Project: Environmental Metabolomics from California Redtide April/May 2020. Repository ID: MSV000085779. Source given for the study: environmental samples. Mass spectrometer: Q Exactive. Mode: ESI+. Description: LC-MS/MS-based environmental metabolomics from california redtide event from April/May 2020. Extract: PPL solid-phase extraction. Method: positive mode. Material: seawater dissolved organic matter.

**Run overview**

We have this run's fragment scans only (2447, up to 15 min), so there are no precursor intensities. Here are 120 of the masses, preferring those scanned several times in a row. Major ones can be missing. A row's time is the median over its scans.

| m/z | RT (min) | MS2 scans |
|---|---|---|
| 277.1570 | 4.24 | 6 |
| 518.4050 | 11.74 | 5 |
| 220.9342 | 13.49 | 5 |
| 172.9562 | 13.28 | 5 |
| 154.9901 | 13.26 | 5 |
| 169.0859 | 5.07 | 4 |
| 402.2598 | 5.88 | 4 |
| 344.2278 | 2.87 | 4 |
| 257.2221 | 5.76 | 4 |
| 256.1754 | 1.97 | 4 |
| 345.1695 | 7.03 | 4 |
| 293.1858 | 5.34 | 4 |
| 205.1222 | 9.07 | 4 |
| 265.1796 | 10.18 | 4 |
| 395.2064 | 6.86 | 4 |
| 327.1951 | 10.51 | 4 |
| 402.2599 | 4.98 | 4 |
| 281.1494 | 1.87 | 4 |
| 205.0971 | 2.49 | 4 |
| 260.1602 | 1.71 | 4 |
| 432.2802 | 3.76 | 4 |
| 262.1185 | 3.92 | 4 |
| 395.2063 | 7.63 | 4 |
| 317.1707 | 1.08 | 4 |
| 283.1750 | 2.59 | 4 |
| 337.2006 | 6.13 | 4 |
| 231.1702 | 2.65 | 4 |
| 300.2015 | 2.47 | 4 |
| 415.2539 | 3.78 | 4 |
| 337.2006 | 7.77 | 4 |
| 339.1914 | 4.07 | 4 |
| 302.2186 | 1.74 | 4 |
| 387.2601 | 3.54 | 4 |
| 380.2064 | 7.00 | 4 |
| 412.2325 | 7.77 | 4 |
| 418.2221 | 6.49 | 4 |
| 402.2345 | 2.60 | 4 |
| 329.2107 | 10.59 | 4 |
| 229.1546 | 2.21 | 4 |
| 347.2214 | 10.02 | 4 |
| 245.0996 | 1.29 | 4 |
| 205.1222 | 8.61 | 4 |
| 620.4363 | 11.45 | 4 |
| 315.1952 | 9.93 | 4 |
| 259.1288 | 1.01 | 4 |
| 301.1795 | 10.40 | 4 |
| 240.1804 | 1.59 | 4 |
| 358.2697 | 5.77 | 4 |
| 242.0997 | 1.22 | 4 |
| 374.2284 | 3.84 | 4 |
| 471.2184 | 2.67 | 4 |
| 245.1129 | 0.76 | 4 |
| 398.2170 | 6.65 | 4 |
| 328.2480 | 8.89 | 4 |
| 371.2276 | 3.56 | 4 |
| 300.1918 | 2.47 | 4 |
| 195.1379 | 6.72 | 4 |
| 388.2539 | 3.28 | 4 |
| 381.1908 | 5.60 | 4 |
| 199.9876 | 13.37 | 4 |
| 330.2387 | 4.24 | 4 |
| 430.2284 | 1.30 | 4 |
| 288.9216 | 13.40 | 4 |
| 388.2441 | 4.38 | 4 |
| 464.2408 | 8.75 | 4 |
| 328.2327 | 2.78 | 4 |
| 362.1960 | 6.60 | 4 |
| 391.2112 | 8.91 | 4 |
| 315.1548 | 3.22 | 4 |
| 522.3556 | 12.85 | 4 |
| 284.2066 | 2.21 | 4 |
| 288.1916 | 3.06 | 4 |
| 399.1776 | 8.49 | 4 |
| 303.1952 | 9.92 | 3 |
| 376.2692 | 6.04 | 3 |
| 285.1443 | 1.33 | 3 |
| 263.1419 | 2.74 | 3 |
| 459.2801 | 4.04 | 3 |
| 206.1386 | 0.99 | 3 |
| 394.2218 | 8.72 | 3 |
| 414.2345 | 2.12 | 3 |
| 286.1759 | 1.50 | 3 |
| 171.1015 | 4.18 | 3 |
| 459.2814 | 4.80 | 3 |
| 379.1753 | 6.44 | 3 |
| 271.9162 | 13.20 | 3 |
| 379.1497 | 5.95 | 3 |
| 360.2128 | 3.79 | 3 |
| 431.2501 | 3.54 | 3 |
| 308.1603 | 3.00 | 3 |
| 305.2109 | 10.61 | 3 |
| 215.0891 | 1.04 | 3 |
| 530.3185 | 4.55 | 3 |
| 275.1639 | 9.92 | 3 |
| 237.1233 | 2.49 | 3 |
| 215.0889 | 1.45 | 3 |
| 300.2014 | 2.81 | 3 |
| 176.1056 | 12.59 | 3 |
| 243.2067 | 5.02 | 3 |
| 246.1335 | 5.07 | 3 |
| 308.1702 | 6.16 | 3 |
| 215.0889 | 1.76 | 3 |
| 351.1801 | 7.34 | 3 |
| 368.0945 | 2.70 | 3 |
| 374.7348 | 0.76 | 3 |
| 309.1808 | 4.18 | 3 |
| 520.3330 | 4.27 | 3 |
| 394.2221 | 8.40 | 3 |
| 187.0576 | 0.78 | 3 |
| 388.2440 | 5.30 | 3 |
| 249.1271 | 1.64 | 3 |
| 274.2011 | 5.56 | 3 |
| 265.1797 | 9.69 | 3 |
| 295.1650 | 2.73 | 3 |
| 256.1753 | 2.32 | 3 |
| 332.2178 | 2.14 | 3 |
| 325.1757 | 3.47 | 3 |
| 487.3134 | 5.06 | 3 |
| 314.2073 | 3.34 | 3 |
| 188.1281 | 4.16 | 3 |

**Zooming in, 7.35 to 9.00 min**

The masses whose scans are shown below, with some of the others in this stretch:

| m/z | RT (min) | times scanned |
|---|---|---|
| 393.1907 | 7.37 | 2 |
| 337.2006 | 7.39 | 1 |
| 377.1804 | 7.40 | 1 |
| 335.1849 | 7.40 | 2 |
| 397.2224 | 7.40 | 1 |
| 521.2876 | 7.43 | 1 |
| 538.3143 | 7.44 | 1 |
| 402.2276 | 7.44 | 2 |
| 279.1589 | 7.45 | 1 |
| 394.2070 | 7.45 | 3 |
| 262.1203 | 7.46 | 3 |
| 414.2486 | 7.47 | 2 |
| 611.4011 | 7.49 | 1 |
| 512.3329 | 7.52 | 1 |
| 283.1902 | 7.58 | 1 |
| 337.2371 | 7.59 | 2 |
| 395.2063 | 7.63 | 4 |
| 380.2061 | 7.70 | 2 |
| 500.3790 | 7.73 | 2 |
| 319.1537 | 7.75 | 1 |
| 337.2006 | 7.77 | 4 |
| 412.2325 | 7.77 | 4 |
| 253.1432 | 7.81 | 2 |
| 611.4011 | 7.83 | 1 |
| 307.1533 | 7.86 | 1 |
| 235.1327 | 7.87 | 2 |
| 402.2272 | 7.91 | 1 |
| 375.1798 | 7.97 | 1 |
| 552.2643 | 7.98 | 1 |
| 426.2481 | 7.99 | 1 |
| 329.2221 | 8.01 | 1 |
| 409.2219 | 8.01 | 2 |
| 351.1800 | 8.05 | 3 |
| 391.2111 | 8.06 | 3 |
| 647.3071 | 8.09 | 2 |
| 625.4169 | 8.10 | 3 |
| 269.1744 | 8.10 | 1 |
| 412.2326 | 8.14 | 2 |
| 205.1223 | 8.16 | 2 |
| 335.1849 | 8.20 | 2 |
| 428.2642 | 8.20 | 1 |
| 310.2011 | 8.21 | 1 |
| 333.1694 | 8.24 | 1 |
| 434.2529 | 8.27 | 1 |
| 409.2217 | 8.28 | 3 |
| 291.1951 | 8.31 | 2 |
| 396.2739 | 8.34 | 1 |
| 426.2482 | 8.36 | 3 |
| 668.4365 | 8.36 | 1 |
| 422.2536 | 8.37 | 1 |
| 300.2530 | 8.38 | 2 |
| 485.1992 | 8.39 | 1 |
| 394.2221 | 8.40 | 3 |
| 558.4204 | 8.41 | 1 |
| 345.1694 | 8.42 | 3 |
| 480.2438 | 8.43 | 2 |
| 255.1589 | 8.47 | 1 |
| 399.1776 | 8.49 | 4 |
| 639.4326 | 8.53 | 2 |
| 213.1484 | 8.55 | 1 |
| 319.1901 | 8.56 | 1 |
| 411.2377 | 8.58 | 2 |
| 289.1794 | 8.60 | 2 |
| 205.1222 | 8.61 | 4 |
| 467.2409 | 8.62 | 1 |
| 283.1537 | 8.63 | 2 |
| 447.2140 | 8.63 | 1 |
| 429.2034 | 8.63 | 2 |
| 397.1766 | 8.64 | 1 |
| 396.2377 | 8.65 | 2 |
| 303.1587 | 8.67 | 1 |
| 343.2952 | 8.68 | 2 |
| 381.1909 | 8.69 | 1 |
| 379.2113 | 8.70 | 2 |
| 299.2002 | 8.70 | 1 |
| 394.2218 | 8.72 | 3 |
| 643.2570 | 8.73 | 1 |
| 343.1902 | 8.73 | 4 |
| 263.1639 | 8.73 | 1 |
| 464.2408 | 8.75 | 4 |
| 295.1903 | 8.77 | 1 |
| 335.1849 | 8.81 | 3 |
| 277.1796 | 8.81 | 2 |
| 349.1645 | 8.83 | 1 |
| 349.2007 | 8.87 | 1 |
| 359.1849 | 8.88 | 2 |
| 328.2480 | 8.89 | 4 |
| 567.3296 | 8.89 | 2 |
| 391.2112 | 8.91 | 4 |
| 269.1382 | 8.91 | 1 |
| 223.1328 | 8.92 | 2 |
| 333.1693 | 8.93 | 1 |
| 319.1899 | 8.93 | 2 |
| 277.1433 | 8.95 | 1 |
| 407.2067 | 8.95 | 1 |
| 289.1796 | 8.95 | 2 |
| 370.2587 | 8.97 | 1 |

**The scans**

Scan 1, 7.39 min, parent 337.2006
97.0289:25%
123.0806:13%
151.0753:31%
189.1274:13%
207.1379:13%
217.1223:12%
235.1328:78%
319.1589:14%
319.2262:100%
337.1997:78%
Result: The ion is C19H29O5+. (p = 0.98).
Peak formulas, by exact mass:
- m/z 337.1997 C19H29O5+ (precursor)
- m/z 235.1328 C14H19O3+
- m/z 217.1223 C14H17O2+
- m/z 207.1379 C13H19O2+
- m/z 189.1274 C13H17O+
- m/z 151.0753 C9H11O2+
- m/z 123.0806 C8H11O+
- m/z 97.0289 C5H5O2+

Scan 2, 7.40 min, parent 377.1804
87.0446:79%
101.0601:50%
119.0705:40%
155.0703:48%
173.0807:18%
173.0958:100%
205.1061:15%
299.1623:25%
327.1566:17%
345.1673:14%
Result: Likely formula C17H28O9 ([M+H]+, ion C17H29O9+). (p = 0.87).
Peak formulas, by exact mass:
- m/z 173.0958 C12H13O+
- m/z 173.0807 C8H13O4+
- m/z 155.0703 C8H11O3+
- m/z 119.0705 C5H11O3+
- m/z 101.0601 C5H9O2+
- m/z 87.0446 C4H7O2+
Ranked candidates for C17H28O9 [M+H]+:
- 0.06 COC(=O)CC(C)OC(=O)CC(C)OC(=O)CC(C)OC(=O)CC(C)O (in silico)
- 0.04 COC(C)CC(=O)OC(C)CC(=O)OC(C)CC(=O)OC(C)CC(=O)O (in silico)
- 0.90 something else

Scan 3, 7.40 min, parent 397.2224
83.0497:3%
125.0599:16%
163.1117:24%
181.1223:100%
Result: Tentative composition C21H33O7+. (p = 0.77).
Peak formulas, by exact mass:
- m/z 181.1223 C11H17O2+
- m/z 163.1117 C11H15O+
- m/z 125.0599 C7H9O2+

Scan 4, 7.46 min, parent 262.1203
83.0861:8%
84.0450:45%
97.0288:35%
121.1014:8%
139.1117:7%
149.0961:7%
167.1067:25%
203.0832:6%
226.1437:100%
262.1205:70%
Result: Precursor loses HCl to 226.1437. By mass alone: 149.0961 C10H13O+, 139.1117 C9H15O+, 97.0288 C5H5O2+.

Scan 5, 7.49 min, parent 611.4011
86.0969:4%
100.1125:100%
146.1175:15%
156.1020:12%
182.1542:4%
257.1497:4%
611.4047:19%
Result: Tentative composition C31H55N4O8+. (p = 0.69).
Peak formulas, by exact mass:
- m/z 611.4047 C31H55N4O8+ (precursor)
- m/z 257.1497 C12H21N2O4+
- m/z 156.1020 C8H14NO2+
- m/z 146.1175 C7H16NO2+
- m/z 100.1125 C6H14N+

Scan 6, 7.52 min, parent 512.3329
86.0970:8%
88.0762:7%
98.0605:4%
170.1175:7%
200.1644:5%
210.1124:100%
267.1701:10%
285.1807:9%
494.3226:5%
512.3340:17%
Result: Tentative composition C26H46N3O7+. (p = 0.51).
Peak formulas, by exact mass:
- m/z 512.3340 C26H46N3O7+ (precursor)
- m/z 494.3226 C26H44N3O6+ loss of H2O
- m/z 285.1807 C14H25N2O4+
- m/z 267.1701 C14H23N2O3+
- m/z 210.1124 C11H16NO3+
- m/z 200.1644 C11H22NO2+
- m/z 170.1175 C9H16NO2+
- m/z 98.0605 C5H8NO+
- m/z 88.0762 C4H10NO+
- m/z 86.0970 C5H12N+

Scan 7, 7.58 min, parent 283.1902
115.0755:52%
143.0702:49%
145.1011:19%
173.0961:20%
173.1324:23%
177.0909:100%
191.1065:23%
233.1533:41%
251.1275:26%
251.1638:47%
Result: The ion is C16H27O4+. (p = 0.94).
Peak formulas, by exact mass:
- m/z 251.1638 C15H23O3+ loss of CH4O
- m/z 233.1533 C15H21O2+
- m/z 173.1324 C13H17+
- m/z 143.0702 C7H11O3+
- m/z 115.0755 C6H11O2+

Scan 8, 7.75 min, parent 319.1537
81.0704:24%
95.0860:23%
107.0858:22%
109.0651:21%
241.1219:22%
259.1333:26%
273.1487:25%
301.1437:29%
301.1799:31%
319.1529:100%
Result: The ion is C18H23O5+. (p = 0.98).
Peak formulas, by exact mass:
- m/z 319.1529 C18H23O5+ (precursor)
- m/z 301.1437 C18H21O4+ loss of H2O
- m/z 273.1487 C17H21O3+ loss of CH2O2
- m/z 259.1333 C16H19O3+ loss of C2H4O2
- m/z 241.1219 C16H17O2+ loss of C2H6O3
- m/z 109.0651 C7H9O+
- m/z 107.0858 C8H11+
- m/z 95.0860 C7H11+
- m/z 81.0704 C6H9+
Ranked candidates for C18H22O5 [M+H]+:
- 0.15 Laurycolactone A, CC1=CC(=O)C2(C)C1CC(=O)C1(C)C3C(=O)OC(C3C)C(O)C21
- 0.06 3-hydroxy-5,17-dioxo-4,5-secoestra-2,10-diene-3-oic acid, CC12CCC3C(=CC=C(O)C(=O)O)C(=O)CCC3C1CCC2=O
- 0.79 something else

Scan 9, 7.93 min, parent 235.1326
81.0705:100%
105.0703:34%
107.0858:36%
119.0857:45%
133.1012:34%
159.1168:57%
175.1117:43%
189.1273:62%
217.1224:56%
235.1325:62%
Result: Likely formula C14H18O3 ([M+H]+, ion C14H19O3+). (p = 0.87).
Peak formulas, by exact mass:
- m/z 235.1325 C14H19O3+ (precursor)
- m/z 217.1224 C14H17O2+ loss of H2O
- m/z 189.1273 C13H17O+ loss of CH2O2
- m/z 175.1117 C12H15O+ loss of C2H4O2
- m/z 159.1168 C12H15+ loss of C2H4O3
- m/z 119.0857 C9H11+
- m/z 107.0858 C8H11+
- m/z 105.0703 C8H9+
- m/z 81.0705 C6H9+

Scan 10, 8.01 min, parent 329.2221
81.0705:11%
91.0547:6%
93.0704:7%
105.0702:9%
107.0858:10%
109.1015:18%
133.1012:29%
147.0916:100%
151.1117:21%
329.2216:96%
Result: Candidate ion formulas, none certain: C20H29N2O2+ 0.74. The first would be C20H28N2O2 as [M+H]+. If C20H29N2O2+: fragment formulas: 151.1117 C10H15O+, 147.0916 C9H11N2+, 109.1015 C8H13+, 107.0858 C8H11+, 105.0702 C8H9+, 93.0704 C7H9+, 91.0547 C7H7+, 81.0705 C6H9+.

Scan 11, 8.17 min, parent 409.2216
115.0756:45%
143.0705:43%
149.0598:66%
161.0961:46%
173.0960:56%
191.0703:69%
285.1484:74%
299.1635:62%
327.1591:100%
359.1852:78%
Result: Likely formula C22H32O7 ([M+H]+, ion C22H33O7+). (p = 0.89).
Peak formulas, by exact mass:
- m/z 359.1852 C21H27O5+
- m/z 327.1591 C20H23O4+
- m/z 299.1635 C19H23O3+
- m/z 191.0703 C11H11O3+
- m/z 173.0960 C12H13O+
- m/z 161.0961 C11H13O+
- m/z 149.0598 C9H9O2+
- m/z 143.0705 C7H11O3+
- m/z 115.0756 C6H11O2+

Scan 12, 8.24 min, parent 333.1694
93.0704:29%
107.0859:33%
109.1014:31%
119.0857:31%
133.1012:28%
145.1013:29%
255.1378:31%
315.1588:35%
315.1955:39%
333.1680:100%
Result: The ion is C19H25O5+. (p = 1.00).
Peak formulas, by exact mass:
- m/z 333.1680 C19H25O5+ (precursor)
- m/z 315.1588 C19H23O4+ loss of H2O
- m/z 255.1378 C17H19O2+ loss of C2H6O3
- m/z 119.0857 C9H11+
- m/z 109.1014 C8H13+
- m/z 107.0859 C8H11+
- m/z 93.0704 C7H9+

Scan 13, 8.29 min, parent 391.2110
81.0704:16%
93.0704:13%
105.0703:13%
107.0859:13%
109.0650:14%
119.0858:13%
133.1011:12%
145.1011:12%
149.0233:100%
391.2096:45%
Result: The ion is C22H31O6+. This scan alone may not settle the call. (p = 0.97).
Peak formulas, by exact mass:
- m/z 391.2096 C22H31O6+ (precursor)
- m/z 149.0233 C8H5O3+
- m/z 119.0858 C9H11+
- m/z 109.0650 C7H9O+
- m/z 107.0859 C8H11+
- m/z 105.0703 C8H9+
- m/z 93.0704 C7H9+
- m/z 81.0704 C6H9+

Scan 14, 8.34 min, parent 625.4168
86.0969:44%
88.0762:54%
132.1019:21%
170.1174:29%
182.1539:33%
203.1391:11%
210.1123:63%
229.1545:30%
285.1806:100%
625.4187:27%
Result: Likely formula C32H56N4O8 ([M+H]+, ion C32H57N4O8+). (p = 0.77).
Peak formulas, by exact mass:
- m/z 625.4187 C32H57N4O8+ (precursor)
- m/z 285.1806 C14H25N2O4+
- m/z 229.1545 C11H21N2O3+
- m/z 210.1123 C11H16NO3+
- m/z 203.1391 C9H19N2O3+
- m/z 182.1539 C11H20NO+
- m/z 170.1174 C9H16NO2+
- m/z 132.1019 C6H14NO2+
- m/z 88.0762 C4H10NO+
- m/z 86.0969 C5H12N+

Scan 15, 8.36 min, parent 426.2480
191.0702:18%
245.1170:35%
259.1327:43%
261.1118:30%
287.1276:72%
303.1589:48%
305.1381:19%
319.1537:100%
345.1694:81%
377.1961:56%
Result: Elutes with scan 11, and the two masses fit one molecule, C22H32O7, as [M+H]+ there and [M+NH4]+ here. So this ion is probably C22H36NO7+.

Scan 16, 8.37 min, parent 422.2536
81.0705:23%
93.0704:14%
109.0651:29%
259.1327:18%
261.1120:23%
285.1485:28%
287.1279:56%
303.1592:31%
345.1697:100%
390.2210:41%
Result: By mass alone: 109.0651 C7H9O+, 93.0704 C7H9+.

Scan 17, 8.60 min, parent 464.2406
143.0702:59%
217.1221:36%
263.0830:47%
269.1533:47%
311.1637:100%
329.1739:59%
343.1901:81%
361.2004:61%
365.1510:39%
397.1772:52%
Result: By mass alone: 143.0702 C7H11O3+.

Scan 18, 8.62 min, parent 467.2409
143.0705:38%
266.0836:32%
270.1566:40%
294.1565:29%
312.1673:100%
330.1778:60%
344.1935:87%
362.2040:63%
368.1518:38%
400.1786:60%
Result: By mass alone: 143.0705 C7H11O3+.

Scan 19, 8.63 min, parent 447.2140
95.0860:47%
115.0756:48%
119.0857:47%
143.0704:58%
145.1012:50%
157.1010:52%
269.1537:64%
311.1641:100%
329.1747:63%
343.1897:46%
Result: Candidate ion formulas, none certain: C21H36O8P+ 0.80; C26H32NaO5+ 0.12. The first would be C21H35O8P as [M+H]+. If C21H36O8P+: fragments: 343.1897 C21H27O4+, 329.1747 C20H25O4+, 311.1641 C20H23O3+, 269.1537 C18H21O2+, 157.1010 C12H13+, 143.0704 C7H11O3+, 119.0857 C9H11+, 115.0756 C6H11O2+, 95.0860 C7H11+.

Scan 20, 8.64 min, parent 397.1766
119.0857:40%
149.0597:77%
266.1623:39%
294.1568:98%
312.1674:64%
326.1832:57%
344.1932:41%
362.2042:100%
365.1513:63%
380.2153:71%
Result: Precursor loses CH4O to 365.1513. By mass alone: 119.0857 C9H11+.

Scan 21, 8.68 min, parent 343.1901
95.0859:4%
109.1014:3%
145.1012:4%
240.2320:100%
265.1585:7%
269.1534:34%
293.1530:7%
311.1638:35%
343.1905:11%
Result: Tentative composition C21H27O4+. Much of the strong signal is not assigned to this ion.

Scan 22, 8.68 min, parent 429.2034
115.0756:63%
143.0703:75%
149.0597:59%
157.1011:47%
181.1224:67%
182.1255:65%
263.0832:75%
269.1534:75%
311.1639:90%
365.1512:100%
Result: Likely calcium adduct ion: CaC16H38N2O6Cl+. (p = 0.68)

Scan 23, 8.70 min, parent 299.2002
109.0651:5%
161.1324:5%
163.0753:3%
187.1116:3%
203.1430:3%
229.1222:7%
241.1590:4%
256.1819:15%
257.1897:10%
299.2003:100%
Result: The ion is C20H27O2+. (p = 1.00).
Peak formulas, by exact mass:
- m/z 299.2003 C20H27O2+ (precursor)
- m/z 257.1897 C18H25O+ loss of C2H2O
- m/z 256.1819 C18H24O+•
- m/z 241.1590 C17H21O+ loss of C3H6O
- m/z 229.1222 C15H17O2+ loss of C5H10
- m/z 203.1430 C14H19O+ loss of C6H8O
- m/z 187.1116 C13H15O+
- m/z 163.0753 C10H11O2+
- m/z 161.1324 C12H17+
- m/z 109.0651 C7H9O+

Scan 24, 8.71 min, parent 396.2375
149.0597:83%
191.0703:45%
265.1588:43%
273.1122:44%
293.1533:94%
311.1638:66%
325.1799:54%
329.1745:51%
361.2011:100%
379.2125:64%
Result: Likely formula C21H30O6 ([M+NH4]+, ion C21H34NO6+). (p = 0.99).
Peak formulas, by exact mass:
- m/z 379.2125 C21H31O6+ loss of NH3
- m/z 361.2011 C21H29O5+ loss of H2O + NH3
- m/z 329.1745 C20H25O4+
- m/z 325.1799 C21H25O3+
- m/z 311.1638 C20H23O3+
- m/z 293.1533 C20H21O2+
- m/z 265.1588 C19H21O+
- m/z 191.0703 C11H11O3+
- m/z 149.0597 C9H9O2+

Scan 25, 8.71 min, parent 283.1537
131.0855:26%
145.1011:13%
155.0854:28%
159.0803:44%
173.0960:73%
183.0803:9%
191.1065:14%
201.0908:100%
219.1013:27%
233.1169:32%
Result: Likely formula C15H22O5 ([M+H]+, ion C15H23O5+). (p = 0.89).
Peak formulas, by exact mass:
- m/z 233.1169 C14H17O3+
- m/z 219.1013 C13H15O3+
- m/z 201.0908 C13H13O2+
- m/z 191.1065 C12H15O2+ loss of C3H8O3
- m/z 183.0803 C13H11O+
- m/z 173.0960 C12H13O+
- m/z 155.0854 C12H11+

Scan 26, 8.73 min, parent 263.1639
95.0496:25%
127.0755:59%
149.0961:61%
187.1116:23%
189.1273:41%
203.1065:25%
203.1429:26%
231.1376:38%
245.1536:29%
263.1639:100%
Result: Likely formula C16H22O3 ([M+H]+, ion C16H23O3+). (p = 0.71).
Peak formulas, by exact mass:
- m/z 263.1639 C16H23O3+ (precursor)
- m/z 245.1536 C16H21O2+ loss of H2O
- m/z 231.1376 C15H19O2+ loss of CH4O
- m/z 203.1429 C14H19O+ loss of C2H4O2
- m/z 203.1065 C13H15O2+ loss of C3H8O
- m/z 189.1273 C13H17O+ loss of C3H6O2
- m/z 187.1116 C13H15O+ loss of C3H8O2
- m/z 149.0961 C10H13O+
- m/z 127.0755 C7H11O2+
- m/z 95.0496 C6H7O+

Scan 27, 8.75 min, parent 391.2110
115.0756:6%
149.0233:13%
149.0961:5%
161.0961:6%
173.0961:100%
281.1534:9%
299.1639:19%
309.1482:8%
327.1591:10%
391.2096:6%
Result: The ion is C22H31O6+. (p = 0.99).
Peak formulas, by exact mass:
- m/z 391.2096 C22H31O6+ (precursor)
- m/z 327.1591 C20H23O4+
- m/z 309.1482 C20H21O3+
- m/z 299.1639 C19H23O3+ loss of C3H8O3
- m/z 281.1534 C19H21O2+
- m/z 173.0961 C12H13O+
- m/z 161.0961 C11H13O+
- m/z 149.0961 C10H13O+
- m/z 149.0233 C8H5O3+
- m/z 115.0756 C6H11O2+

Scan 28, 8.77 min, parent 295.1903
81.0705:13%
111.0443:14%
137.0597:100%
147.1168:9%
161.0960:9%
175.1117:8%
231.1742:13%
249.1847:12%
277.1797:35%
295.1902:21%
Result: The ion is C17H27O4+. (p = 0.99).
Peak formulas, by exact mass:
- m/z 295.1902 C17H27O4+ (precursor)
- m/z 277.1797 C17H25O3+ loss of H2O
- m/z 249.1847 C16H25O2+ loss of CH2O2
- m/z 231.1742 C16H23O+ loss of CH2O2 + H2O
- m/z 175.1117 C12H15O+
- m/z 161.0960 C11H13O+
- m/z 147.1168 C11H15+
- m/z 137.0597 C8H9O2+
- m/z 111.0443 C6H7O2+
- m/z 81.0705 C6H9+

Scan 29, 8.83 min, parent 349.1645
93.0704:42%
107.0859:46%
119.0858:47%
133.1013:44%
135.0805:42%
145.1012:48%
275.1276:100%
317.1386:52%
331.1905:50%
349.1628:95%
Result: The ion is C19H25O6+. (p = 1.00).
Peak formulas, by exact mass:
- m/z 349.1628 C19H25O6+ (precursor)
- m/z 317.1386 C18H21O5+ loss of CH4O
- m/z 275.1276 C16H19O4+ loss of C3H6O2
- m/z 119.0858 C9H11+
- m/z 107.0859 C8H11+
- m/z 93.0704 C7H9+
Ranked candidates for C19H26O7 [M+H-H2O]+:
- 0.12 Diacetoxyscirpenol, CC(=O)OCC12CCC(C)=CC1OC1C(O)C(OC(C)=O)C2(C)C12CO2
- 0.88 something else

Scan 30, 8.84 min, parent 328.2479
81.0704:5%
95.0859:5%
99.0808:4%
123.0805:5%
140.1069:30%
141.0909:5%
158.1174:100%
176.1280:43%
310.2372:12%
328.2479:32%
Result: [M+H]+ of C18H33NO4; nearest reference C1(O)CC(=O)OC(C)CCCCCCCC(=O)NC1CC(C)C, or a close isomer.
Peak formulas, by exact mass:
- m/z 328.2479 C18H34NO4+ (precursor)
- m/z 310.2372 C18H32NO3+ loss of H2O
- m/z 176.1280 C8H18NO3+
- m/z 158.1174 C8H16NO2+
- m/z 140.1069 C8H14NO+
- m/z 123.0805 C8H11O+

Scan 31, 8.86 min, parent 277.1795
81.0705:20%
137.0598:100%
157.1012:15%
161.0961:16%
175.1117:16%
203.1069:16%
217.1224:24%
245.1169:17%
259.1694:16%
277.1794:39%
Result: The ion is C17H25O3+. (p = 1.00).
Peak formulas, by exact mass:
- m/z 277.1794 C17H25O3+ (precursor)
- m/z 259.1694 C17H23O2+ loss of H2O
- m/z 217.1224 C14H17O2+ loss of C3H8O
- m/z 203.1069 C13H15O2+ loss of C4H10O
- m/z 175.1117 C12H15O+
- m/z 161.0961 C11H13O+
- m/z 157.1012 C12H13+
- m/z 137.0598 C8H9O2+
- m/z 81.0705 C6H9+
Ranked candidates for C17H24O3 [M+H]+:
- 0.14 shogaol, CCCCCC=CC(=O)CCc1ccc(O)c(OC)c1
- 0.86 something else

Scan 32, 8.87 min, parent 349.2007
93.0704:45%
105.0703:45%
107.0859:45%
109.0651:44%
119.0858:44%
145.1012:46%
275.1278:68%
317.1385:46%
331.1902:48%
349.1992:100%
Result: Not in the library, but it fragments like 4-Androsten-11beta-ol-3,17-dione (CC12CC(O)C3C(CCC4=CC(=O)CCC43C)C1CCC2=O) offset by +46.0055 = +CH2O2. That gives C20H28O5 ([M+H]+). The formula is firmer than the structure.
Peak formulas, by exact mass:
- m/z 349.1992 C20H29O5+ (precursor)
- m/z 119.0858 C9H11+
- m/z 109.0651 C7H9O+
- m/z 107.0859 C8H11+
- m/z 105.0703 C8H9+
- m/z 93.0704 C7H9+

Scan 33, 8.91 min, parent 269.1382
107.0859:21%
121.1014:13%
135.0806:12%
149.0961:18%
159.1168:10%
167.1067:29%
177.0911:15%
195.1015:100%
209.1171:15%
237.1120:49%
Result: Likely formula C14H20O5 ([M+H]+, ion C14H21O5+). (p = 0.94).
Peak formulas, by exact mass:
- m/z 237.1120 C13H17O4+ loss of CH4O
- m/z 209.1171 C12H17O3+ loss of C2H4O2
- m/z 195.1015 C11H15O3+ loss of C3H6O2
- m/z 177.0911 C11H13O2+ loss of C3H8O3
- m/z 167.1067 C10H15O2+
- m/z 159.1168 C12H15+
- m/z 149.0961 C10H13O+
- m/z 107.0859 C8H11+

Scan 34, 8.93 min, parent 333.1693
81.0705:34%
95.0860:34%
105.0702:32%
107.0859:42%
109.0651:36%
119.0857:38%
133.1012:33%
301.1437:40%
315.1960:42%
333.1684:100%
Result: Tentative composition C19H25O5+. This spectrum alone may not be enough to confirm it. (p = 0.58).
Peak formulas, by exact mass:
- m/z 333.1684 C19H25O5+ (precursor)
- m/z 301.1437 C18H21O4+ loss of CH4O
- m/z 119.0857 C9H11+
- m/z 109.0651 C7H9O+
- m/z 107.0859 C8H11+
- m/z 105.0702 C8H9+
- m/z 95.0860 C7H11+
- m/z 81.0705 C6H9+

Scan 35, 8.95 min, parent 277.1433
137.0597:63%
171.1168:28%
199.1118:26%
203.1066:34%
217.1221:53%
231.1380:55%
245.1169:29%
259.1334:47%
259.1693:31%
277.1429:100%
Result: The ion is C16H21O4+. (p = 0.99).
Peak formulas, by exact mass:
- m/z 277.1429 C16H21O4+ (precursor)
- m/z 259.1334 C16H19O3+ loss of H2O
- m/z 245.1169 C15H17O3+ loss of CH4O
- m/z 231.1380 C15H19O2+ loss of CH2O2
- m/z 217.1221 C14H17O2+ loss of C2H4O2
- m/z 203.1066 C13H15O2+ loss of C3H6O2
- m/z 199.1118 C14H15O+ loss of C2H6O3
- m/z 171.1168 C13H15+
- m/z 137.0597 C8H9O2+

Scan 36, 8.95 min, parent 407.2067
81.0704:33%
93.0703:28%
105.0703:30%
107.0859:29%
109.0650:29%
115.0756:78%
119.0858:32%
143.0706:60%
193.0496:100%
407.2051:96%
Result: Tentative composition C22H31O7+. (p = 0.54).
Peak formulas, by exact mass:
- m/z 407.2051 C22H31O7+ (precursor)
- m/z 193.0496 C10H9O4+
- m/z 143.0706 C7H11O3+
- m/z 119.0858 C9H11+
- m/z 115.0756 C6H11O2+
- m/z 109.0650 C7H9O+
- m/z 107.0859 C8H11+
- m/z 105.0703 C8H9+
- m/z 93.0703 C7H9+
- m/z 81.0704 C6H9+

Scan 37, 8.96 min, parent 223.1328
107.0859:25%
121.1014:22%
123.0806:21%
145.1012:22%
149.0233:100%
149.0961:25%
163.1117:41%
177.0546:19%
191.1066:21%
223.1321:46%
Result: Likely formula C13H18O3 ([M+H]+, ion C13H19O3+). (p = 0.76).
Peak formulas, by exact mass:
- m/z 223.1321 C13H19O3+ (precursor)
- m/z 191.1066 C12H15O2+ loss of CH4O
- m/z 163.1117 C11H15O+ loss of C2H4O2
- m/z 149.0961 C10H13O+ loss of C3H6O2
- m/z 123.0806 C8H11O+
- m/z 107.0859 C8H11+

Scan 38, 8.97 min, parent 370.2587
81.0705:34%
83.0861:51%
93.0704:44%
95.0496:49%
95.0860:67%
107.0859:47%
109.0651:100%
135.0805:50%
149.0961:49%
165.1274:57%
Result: Likely formula C20H32O5 ([M+NH4]+, ion C20H36NO5+). (p = 0.95).
Peak formulas, by exact mass:
- m/z 165.1274 C11H17O+
- m/z 149.0961 C10H13O+
- m/z 109.0651 C7H9O+
- m/z 107.0859 C8H11+
- m/z 95.0860 C7H11+
- m/z 95.0496 C6H7O+
- m/z 93.0704 C7H9+
- m/z 83.0861 C6H11+
- m/z 81.0705 C6H9+

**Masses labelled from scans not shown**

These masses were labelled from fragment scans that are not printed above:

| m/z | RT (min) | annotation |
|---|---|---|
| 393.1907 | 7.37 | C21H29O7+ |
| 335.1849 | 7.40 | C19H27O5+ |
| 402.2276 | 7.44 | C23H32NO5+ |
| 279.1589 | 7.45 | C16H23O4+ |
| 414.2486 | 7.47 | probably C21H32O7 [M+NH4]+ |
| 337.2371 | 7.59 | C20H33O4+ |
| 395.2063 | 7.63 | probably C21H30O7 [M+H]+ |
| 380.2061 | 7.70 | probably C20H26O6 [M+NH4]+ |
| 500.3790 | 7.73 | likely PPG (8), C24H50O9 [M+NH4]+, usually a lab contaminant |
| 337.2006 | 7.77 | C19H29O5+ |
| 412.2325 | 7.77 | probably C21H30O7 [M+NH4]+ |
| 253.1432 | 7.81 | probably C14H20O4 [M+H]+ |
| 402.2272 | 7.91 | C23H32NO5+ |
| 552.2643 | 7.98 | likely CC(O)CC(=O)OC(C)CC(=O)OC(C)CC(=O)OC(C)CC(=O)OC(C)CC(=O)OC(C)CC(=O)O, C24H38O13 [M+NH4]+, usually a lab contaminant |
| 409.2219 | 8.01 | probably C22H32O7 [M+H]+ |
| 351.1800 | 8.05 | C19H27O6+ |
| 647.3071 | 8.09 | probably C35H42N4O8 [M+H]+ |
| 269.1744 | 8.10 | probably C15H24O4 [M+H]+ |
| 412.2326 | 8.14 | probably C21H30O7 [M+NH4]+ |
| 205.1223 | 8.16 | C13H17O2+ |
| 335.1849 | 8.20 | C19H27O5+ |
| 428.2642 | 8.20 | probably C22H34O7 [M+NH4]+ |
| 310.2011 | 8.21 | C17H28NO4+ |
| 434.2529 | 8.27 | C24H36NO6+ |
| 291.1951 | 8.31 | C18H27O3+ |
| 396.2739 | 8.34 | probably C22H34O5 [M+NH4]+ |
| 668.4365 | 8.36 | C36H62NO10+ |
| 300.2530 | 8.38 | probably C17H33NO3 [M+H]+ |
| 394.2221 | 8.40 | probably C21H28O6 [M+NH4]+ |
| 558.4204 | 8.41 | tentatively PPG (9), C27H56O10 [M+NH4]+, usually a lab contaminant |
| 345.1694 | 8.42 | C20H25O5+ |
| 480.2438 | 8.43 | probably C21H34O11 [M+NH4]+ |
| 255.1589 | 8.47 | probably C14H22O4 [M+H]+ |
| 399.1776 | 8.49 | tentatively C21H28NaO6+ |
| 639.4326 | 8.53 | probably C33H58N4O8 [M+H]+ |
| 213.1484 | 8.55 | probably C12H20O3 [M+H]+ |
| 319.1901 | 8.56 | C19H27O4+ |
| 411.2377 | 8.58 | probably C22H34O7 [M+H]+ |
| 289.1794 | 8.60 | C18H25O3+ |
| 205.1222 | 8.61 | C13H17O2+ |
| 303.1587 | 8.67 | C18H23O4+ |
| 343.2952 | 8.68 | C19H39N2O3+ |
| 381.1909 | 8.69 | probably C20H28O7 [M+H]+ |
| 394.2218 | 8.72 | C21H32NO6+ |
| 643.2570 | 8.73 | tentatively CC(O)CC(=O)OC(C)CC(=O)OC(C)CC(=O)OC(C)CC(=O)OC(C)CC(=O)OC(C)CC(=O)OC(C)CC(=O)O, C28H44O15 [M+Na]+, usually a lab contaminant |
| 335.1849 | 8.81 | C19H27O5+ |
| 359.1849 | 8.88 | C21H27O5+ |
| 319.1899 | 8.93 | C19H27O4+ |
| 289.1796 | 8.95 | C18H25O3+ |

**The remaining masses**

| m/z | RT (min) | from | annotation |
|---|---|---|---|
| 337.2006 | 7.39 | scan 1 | C19H29O5+ |
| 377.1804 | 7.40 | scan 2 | probably C17H28O9 [M+H]+ |
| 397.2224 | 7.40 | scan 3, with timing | probably [M+H]+ of the molecule that gives 414.2486 (C21H32O7) |
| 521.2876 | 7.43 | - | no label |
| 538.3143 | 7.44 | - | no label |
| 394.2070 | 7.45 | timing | probably [M+NH4]+ of the molecule that gives 377.1804 (C17H28O9) |
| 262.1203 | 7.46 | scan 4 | no label |
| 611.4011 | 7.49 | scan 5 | tentatively C31H55N4O8+ |
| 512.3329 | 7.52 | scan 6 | tentatively C26H46N3O7+ |
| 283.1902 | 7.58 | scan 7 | C16H27O4+ |
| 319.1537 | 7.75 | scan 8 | C18H23O5+ |
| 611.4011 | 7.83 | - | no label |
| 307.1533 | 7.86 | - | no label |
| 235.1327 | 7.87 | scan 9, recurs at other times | probably C14H18O3 [M+H]+ (perhaps background, or a peak's tail) |
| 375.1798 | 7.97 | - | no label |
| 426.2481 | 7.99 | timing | probably [M+NH4]+ of the molecule that gives 409.2219 (C22H32O7) |
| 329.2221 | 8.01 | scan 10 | no label |
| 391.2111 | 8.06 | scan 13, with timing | probably [M+H-H2O]+ of the molecule that gives 409.2219 (C22H32O7) |
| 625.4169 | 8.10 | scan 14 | probably C32H56N4O8 [M+H]+ |
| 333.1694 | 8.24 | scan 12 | C19H25O5+ |
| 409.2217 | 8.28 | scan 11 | probably C22H32O7 [M+H]+ |
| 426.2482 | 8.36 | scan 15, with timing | probably [M+NH4]+ of the molecule that gives 409.2217 (C22H32O7) |
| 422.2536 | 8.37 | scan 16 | no label |
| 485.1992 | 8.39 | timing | probably [M+Na]+ of the molecule that gives 480.2438 (C21H34O11) |
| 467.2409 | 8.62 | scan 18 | no label |
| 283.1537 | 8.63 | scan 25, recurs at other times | probably C15H22O5 [M+H]+ (perhaps background, or a peak's tail) |
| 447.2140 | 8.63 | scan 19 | no label |
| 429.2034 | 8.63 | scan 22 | probably a calcium adduct ion |
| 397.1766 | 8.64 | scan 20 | no label |
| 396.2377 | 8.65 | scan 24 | probably C21H30O6 [M+NH4]+ |
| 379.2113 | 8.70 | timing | probably [M+H]+ of the molecule that gives 396.2377 (C21H30O6) |
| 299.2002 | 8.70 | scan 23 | C20H27O2+ |
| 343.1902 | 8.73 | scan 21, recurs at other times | tentatively C21H27O4+ (the spectrum may be mixed) (perhaps background, or a peak's tail) |
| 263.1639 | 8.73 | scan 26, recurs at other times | probably C16H22O3 [M+H]+ (perhaps background, or a peak's tail) |
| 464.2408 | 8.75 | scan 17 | no label |
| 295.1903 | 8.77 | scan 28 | C17H27O4+ |
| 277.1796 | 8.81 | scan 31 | C17H25O3+ |
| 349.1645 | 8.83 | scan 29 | C19H25O6+ |
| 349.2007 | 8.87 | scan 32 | probably C20H28O5 [M+H]+ |
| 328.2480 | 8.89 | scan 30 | tentatively CC(C)CC1NC(=O)CCCCCCCC(C)OC(=O)CC1O or an isomer, C18H33NO4 [M+H]+ |
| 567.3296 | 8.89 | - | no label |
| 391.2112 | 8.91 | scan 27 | C22H31O6+ |
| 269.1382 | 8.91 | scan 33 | probably C14H20O5 [M+H]+ |
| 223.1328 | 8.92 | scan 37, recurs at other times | probably C13H18O3 [M+H]+ (perhaps background, or a peak's tail) |
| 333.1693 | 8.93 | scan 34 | tentatively C19H25O5+ |
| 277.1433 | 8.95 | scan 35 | C16H21O4+ |
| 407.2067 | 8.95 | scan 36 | tentatively C22H31O7+ |
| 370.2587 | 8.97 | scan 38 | probably C20H32O5 [M+NH4]+ |

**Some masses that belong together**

- At 7.40 min, 2 masses probably come from one molecule, C17H28O9: 377.1804 [M+H]+ and 394.2070 [M+NH4]+.
- At 7.47 min, 2 masses probably come from one molecule, C21H32O7: 414.2486 [M+NH4]+ and 397.2224 [M+H]+.
- At 8.01 min, 3 masses probably come from one molecule, C22H32O7: 409.2219 [M+H]+, 426.2481 [M+NH4]+ and 391.2111 [M+H-H2O]+.
- At 8.28 min, 2 masses probably come from one molecule, C22H32O7: 409.2217 [M+H]+ and 426.2482 [M+NH4]+.
- At 8.43 min, 2 masses probably come from one molecule, C21H34O11: 480.2438 [M+NH4]+ and 485.1992 [M+Na]+.
- At 8.65 min, 2 masses probably come from one molecule, C21H30O6: 396.2377 [M+NH4]+ and 379.2113 [M+H]+.